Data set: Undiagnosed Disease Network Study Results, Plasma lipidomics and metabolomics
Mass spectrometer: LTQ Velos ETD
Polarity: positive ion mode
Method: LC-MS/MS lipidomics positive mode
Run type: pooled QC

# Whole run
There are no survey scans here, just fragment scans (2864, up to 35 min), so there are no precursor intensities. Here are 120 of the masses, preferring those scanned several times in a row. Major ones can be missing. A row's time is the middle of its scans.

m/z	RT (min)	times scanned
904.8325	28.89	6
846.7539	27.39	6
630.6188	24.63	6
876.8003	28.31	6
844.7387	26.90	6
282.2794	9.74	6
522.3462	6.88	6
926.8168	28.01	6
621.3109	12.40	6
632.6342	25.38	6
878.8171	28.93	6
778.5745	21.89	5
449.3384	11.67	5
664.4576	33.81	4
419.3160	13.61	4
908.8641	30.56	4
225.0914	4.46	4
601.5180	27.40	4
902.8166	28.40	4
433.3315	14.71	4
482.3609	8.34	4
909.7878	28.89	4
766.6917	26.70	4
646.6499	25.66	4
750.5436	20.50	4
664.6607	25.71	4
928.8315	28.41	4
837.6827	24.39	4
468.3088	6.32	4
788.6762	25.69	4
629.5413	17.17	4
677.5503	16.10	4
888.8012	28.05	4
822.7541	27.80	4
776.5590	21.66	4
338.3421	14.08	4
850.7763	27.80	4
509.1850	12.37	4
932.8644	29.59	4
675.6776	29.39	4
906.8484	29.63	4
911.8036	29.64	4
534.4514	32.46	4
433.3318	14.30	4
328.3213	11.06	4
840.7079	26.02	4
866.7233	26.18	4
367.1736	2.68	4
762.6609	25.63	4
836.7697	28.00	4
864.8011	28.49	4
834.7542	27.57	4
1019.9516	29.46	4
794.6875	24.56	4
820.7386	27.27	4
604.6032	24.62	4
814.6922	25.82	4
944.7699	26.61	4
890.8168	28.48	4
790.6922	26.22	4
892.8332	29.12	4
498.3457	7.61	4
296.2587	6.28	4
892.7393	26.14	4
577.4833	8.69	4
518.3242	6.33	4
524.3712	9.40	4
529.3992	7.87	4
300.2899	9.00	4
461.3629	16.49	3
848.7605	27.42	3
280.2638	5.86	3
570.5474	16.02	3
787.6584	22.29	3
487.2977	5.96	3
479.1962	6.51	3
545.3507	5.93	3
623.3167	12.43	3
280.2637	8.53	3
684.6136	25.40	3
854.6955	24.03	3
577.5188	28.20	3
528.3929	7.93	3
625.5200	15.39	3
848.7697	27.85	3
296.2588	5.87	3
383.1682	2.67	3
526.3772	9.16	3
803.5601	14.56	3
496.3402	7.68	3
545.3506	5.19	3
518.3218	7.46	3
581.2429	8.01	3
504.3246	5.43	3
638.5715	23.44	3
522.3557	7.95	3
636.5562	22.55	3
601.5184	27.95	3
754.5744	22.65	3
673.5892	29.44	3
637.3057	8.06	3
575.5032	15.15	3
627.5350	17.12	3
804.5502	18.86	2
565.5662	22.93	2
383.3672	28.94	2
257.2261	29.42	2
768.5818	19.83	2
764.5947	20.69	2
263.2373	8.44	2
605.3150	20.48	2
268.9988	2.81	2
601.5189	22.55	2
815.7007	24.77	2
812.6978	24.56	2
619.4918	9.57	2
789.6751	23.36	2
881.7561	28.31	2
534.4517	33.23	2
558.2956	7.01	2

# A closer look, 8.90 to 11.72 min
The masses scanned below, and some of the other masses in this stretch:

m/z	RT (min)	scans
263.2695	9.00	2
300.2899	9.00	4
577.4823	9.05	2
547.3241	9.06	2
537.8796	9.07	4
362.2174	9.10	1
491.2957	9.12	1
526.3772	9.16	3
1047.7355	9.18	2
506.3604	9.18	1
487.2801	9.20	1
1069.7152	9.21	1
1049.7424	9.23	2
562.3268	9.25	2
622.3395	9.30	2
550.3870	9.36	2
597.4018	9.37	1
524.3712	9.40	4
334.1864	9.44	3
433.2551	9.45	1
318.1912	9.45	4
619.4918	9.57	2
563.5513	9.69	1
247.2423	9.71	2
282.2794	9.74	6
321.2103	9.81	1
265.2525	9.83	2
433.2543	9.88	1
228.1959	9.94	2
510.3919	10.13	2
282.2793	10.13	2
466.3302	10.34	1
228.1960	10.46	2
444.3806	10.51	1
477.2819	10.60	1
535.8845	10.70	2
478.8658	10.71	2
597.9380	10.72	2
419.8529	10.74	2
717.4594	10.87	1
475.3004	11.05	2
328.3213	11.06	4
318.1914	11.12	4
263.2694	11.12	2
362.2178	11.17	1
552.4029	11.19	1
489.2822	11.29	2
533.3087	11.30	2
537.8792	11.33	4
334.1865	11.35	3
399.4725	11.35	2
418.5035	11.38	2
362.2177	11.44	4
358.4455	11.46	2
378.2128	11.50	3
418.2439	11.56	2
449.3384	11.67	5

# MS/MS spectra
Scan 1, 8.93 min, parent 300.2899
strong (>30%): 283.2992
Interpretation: Composition C18H38NO2+; not identified further. This scan alone may not settle the call. Much of the strong signal is not assigned to this ion.

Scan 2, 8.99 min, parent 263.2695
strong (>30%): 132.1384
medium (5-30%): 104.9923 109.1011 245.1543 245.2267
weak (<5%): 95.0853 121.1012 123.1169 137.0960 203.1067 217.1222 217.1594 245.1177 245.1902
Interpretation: Best ion formula, uncertain: C14H35N2O2+. Estimated probability 0.74.
Peak formulas, by exact mass: 132.1384 C7H18NO+ loss of C7H17NO | 123.1169 C9H15+ | 109.1011 C8H13+ | 95.0853 C7H11+

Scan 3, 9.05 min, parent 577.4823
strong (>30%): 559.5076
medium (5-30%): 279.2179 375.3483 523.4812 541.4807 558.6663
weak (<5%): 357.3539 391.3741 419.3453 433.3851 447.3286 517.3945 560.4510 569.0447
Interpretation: Composition C36H65O5+; not identified further. This scan alone may not settle the call.

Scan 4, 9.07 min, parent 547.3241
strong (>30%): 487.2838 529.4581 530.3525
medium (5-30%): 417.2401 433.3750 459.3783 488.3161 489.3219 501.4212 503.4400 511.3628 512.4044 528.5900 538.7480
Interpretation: Best ion formula, uncertain: C29H48NaO8+.

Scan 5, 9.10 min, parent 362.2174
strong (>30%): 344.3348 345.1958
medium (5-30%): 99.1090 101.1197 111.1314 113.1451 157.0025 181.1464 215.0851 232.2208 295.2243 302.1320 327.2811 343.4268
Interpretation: Composition C17H32NO7+; not identified further. This scan alone may not settle the call.

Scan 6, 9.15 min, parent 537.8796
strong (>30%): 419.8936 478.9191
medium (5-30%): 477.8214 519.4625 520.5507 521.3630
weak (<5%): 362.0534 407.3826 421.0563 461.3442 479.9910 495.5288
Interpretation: Likely inorganic or metal-containing ion. Estimated probability 0.65.

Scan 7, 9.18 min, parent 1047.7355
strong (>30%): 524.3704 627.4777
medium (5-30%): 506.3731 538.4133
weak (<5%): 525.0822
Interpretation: Composition C52H109N2O14P2+; not identified further. This scan alone may not settle the call. Much of the strong signal is not assigned to this ion.

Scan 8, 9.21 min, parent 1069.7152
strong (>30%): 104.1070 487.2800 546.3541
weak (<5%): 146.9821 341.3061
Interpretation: Composition C52H108N2NaO14P2+; not identified further. Estimated probability 0.99.
Peak formulas, by exact mass: 104.1070 C5H14NO+

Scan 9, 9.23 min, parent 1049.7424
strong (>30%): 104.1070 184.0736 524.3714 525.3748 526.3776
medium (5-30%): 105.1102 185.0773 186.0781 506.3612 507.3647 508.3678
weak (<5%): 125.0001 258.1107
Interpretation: Composition C52H109N2O14P2+; not identified further. What was isolated is the M+2 isotope of that ion.

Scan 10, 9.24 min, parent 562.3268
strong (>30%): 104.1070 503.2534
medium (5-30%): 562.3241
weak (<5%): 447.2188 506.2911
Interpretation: A weak lead: LPC 18:0, C26H54NO7P, [M+K]+. Estimated probability 0.69.
Peak formulas, by exact mass: 562.3241 C26H54KNO7P+ (precursor) | 503.2534 C23H45KO7P+ loss of C3H9N | 104.1070 C5H14NO+

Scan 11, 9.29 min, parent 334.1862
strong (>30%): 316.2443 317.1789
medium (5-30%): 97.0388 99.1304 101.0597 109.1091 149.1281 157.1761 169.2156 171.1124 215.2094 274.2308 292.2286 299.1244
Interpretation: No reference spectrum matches. No formula scored well. Small ions: 149.1281 C6H17N2O2+, 101.0597 C5H9O2+.

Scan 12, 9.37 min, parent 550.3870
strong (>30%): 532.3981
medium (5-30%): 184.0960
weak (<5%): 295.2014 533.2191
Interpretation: Best ion formula, uncertain: C28H57NO7P+. Much of the strong signal is not assigned to this ion.

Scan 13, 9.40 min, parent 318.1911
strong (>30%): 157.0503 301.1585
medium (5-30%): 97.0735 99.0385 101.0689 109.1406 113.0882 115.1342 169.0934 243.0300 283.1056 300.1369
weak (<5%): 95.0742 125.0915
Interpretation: Best ion formula, uncertain: C15H28NO6+. This scan alone may not settle the call. Much of the strong signal is not assigned to this ion.

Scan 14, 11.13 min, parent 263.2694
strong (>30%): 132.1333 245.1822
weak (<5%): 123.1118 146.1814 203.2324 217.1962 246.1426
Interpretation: Best ion formula, uncertain: C14H35N2O2+. This scan alone may not settle the call. Much of the strong signal is not assigned to this ion.

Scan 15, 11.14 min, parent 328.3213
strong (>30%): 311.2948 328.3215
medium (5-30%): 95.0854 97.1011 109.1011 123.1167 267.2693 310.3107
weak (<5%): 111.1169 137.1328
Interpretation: Likely NAE 18:0, CCCCCCCCCCCCCCCCCC(=O)NCCO or a close isomer (C20H41NO2, [M+H]+). Estimated probability 0.70. Class: Organonitrogen compounds.
Peak formulas, by exact mass: 328.3215 C20H42NO2+ (precursor) | 311.2948 C20H39O2+ loss of NH3 | 310.3107 C20H40NO+ loss of H2O | 267.2693 C18H35O+ loss of C2H7NO | 123.1167 C9H15+ | 109.1011 C8H13+ | 97.1011 C7H13+ | 95.0854 C7H11+

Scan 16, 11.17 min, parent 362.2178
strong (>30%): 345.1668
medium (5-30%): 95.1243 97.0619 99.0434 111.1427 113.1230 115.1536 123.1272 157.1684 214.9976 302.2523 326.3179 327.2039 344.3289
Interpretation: Composition C17H32NO7+; not identified further. This scan alone may not settle the call.

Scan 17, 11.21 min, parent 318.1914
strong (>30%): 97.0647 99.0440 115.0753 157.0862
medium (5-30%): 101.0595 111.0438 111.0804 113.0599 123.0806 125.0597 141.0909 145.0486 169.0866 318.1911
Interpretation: Likely formula C15H24O6 ([M+NH4]+, ion C15H28NO6+). Estimated probability 0.87.
Peak formulas, by exact mass: 318.1911 C15H28NO6+ (precursor) | 169.0866 C9H13O3+ loss of C6H15NO3 | 157.0862 C8H13O3+ loss of C7H15NO3 | 141.0909 C8H13O2+ loss of C7H15NO4 | 125.0597 C7H9O2+ loss of C8H19NO4 | 123.0806 C8H11O+ loss of C7H17NO5 | 115.0753 C6H11O2+ | 113.0599 C6H9O2+ | 111.0804 C7H11O+ | 111.0438 C6H7O2+ | 101.0595 C5H9O2+ | 99.0440 C5H7O2+ | 97.0647 C6H9O+
Candidates for C15H24O6 [M+NH4]+, with the chance of each: CC=COC1C(C2COC(C)(C)O2)OC2OC(C)(C)OC21: 11% | none of these: 89%

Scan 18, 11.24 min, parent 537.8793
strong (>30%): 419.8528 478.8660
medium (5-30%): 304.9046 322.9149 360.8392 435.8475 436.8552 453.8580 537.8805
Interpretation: Likely inorganic or metal-containing ion. Estimated probability 0.80.

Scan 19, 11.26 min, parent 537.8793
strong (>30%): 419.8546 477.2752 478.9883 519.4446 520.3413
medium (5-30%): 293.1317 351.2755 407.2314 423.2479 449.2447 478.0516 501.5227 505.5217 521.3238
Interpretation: Likely inorganic or metal-containing ion. This scan alone may not settle the call. Estimated probability 0.78.

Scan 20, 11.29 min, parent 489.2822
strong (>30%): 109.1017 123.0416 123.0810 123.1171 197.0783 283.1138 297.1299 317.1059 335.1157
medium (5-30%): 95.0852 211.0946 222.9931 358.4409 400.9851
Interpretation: Best ion formula, uncertain: C26H42NaO7+.

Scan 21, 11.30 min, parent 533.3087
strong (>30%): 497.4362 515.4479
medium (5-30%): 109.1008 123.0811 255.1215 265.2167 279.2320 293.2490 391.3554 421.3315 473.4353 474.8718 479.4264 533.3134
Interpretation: Best ion formula, uncertain: C28H46NaO8+. This scan alone may not settle the call.

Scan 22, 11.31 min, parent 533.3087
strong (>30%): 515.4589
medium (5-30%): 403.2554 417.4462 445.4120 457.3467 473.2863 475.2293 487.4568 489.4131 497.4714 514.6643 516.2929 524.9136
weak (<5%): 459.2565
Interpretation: Best ion formula, uncertain: C28H46NaO8+. This scan alone may not settle the call.

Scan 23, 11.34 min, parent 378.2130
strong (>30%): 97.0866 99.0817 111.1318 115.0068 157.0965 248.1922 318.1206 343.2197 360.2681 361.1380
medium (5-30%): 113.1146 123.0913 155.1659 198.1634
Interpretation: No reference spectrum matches. No formula scored well. Small ions: 123.0913 C7H11N2+.

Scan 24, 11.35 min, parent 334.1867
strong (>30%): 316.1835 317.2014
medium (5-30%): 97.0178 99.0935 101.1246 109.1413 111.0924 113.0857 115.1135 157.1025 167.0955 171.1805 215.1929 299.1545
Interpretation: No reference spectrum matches. No formula scored well. Small ions: 111.0924 C6H11N2+.

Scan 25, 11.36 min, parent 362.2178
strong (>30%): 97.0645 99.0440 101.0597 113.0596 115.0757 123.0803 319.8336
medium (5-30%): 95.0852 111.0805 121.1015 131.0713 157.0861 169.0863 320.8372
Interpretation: Likely formula C17H28O7 ([M+NH4]+, ion C17H32NO7+). Estimated probability 0.77.
Peak formulas, by exact mass: 169.0863 C9H13O3+ loss of C8H19NO4 | 157.0861 C8H13O3+ | 131.0713 C6H11O3+ | 123.0803 C8H11O+ | 121.1015 C9H13+ | 115.0757 C6H11O2+ | 113.0596 C6H9O2+ | 111.0805 C7H11O+ | 101.0597 C5H9O2+ | 99.0440 C5H7O2+ | 97.0645 C6H9O+ | 95.0852 C7H11+

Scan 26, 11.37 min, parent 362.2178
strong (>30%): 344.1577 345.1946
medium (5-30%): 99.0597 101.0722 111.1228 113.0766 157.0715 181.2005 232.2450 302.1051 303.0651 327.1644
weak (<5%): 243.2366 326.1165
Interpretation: Composition C17H32NO7+; not identified further. This scan alone may not settle the call.

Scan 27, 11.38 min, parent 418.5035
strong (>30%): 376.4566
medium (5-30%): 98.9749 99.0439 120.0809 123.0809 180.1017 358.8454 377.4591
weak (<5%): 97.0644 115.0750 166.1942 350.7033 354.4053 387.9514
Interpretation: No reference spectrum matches. No formula scored well. Neutral losses: C3H6 to 376.4566. Small ions: 123.0809 C8H11O+, 120.0809 C8H10N+, 99.0439 C5H7O2+.

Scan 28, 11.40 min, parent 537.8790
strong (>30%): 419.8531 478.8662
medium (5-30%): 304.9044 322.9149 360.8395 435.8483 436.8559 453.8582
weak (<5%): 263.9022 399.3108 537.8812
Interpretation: Likely inorganic or metal-containing ion. Estimated probability 0.80.

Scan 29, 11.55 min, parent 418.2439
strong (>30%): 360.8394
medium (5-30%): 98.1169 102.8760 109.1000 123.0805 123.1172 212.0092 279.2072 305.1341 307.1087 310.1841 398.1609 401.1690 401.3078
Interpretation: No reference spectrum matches. No formula scored well. Small ions: 123.1172 C9H15+, 123.0805 C8H11O+.

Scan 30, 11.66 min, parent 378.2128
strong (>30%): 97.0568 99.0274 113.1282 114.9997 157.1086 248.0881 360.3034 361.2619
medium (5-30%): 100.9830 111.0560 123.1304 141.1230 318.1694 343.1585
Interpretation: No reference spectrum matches. No formula scored well. Small ions: 157.1086 C6H13N4O+, 111.0560 C5H7N2O+.

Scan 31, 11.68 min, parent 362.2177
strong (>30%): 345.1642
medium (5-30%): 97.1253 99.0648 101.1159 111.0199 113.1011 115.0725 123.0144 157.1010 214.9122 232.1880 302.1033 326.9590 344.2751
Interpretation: Composition C17H32NO7+; not identified further. This scan alone may not settle the call.

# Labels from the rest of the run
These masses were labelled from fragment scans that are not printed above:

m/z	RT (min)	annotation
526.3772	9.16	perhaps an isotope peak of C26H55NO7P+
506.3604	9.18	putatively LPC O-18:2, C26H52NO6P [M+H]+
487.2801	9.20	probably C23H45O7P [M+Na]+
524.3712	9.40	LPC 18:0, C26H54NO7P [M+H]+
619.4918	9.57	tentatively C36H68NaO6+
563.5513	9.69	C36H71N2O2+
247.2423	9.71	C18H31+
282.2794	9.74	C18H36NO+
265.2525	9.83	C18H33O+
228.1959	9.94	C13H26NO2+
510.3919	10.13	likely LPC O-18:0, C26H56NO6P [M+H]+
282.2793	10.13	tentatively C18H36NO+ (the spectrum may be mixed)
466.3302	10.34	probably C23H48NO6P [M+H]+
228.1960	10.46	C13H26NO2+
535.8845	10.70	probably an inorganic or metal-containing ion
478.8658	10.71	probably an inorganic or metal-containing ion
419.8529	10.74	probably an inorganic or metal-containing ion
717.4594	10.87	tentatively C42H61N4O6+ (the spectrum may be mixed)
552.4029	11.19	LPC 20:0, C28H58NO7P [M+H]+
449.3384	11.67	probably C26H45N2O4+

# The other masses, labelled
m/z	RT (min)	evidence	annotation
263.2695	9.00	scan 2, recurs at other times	tentatively C14H35N2O2+ (perhaps background, or a peak's tail)
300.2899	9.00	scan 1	probably C18H38NO2+ (the spectrum may be mixed)
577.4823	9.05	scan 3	probably C36H65O5+
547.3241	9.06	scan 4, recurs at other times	tentatively C29H48NaO8+ (perhaps background, or a peak's tail)
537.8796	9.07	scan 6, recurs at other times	probably an inorganic or metal-containing ion (perhaps background, or a peak's tail)
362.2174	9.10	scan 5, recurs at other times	probably C17H32NO7+ (perhaps background, or a peak's tail)
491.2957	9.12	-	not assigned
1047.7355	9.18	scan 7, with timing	probably [2M+H]+ of the molecule that gives 562.3268 (tentatively LPC 18:0)
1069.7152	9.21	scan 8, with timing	probably [2M+Na]+ of the molecule that gives 562.3268 (tentatively LPC 18:0)
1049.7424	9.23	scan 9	perhaps an isotope peak of C52H109N2O14P2+
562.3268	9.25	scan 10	tentatively LPC 18:0, C26H54NO7P [M+K]+
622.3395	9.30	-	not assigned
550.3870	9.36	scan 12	tentatively C28H57NO7P+ (the spectrum may be mixed)
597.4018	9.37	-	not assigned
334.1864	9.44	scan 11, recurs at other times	not assigned (perhaps background, or a peak's tail)
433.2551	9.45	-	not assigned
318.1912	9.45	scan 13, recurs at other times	tentatively C15H28NO6+ (the spectrum may be mixed) (perhaps background, or a peak's tail)
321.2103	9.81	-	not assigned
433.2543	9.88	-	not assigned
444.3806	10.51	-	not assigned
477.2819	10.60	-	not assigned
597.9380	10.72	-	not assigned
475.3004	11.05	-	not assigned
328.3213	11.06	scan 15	likely NAE 18:0 or an isomer, C20H41NO2 [M+H]+
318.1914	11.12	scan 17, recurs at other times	probably C15H24O6 [M+NH4]+ (perhaps background, or a peak's tail)
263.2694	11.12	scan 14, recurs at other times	tentatively C14H35N2O2+ (the spectrum may be mixed) (perhaps background, or a peak's tail)
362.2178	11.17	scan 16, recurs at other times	probably C17H32NO7+ (perhaps background, or a peak's tail)
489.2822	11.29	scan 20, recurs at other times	tentatively C26H42NaO7+ (perhaps background, or a peak's tail)
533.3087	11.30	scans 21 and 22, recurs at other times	tentatively C28H46NaO8+ (perhaps background, or a peak's tail)
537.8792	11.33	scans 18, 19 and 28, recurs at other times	probably an inorganic or metal-containing ion (perhaps background, or a peak's tail)
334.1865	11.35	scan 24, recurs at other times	not assigned (perhaps background, or a peak's tail)
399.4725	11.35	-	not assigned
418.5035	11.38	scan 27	not assigned
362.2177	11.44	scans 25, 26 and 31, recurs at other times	probably C17H28O7 [M+NH4]+ (perhaps background, or a peak's tail)
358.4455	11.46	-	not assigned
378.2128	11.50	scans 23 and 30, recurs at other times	not assigned (perhaps background, or a peak's tail)
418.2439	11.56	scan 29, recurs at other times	not assigned (perhaps background, or a peak's tail)

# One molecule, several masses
- At 9.25 min, 3 masses probably come from one molecule, tentatively LPC 18:0 (C26H54NO7P): 562.3268 [M+K]+, 1047.7355 [2M+H]+ and 1069.7152 [2M+Na]+.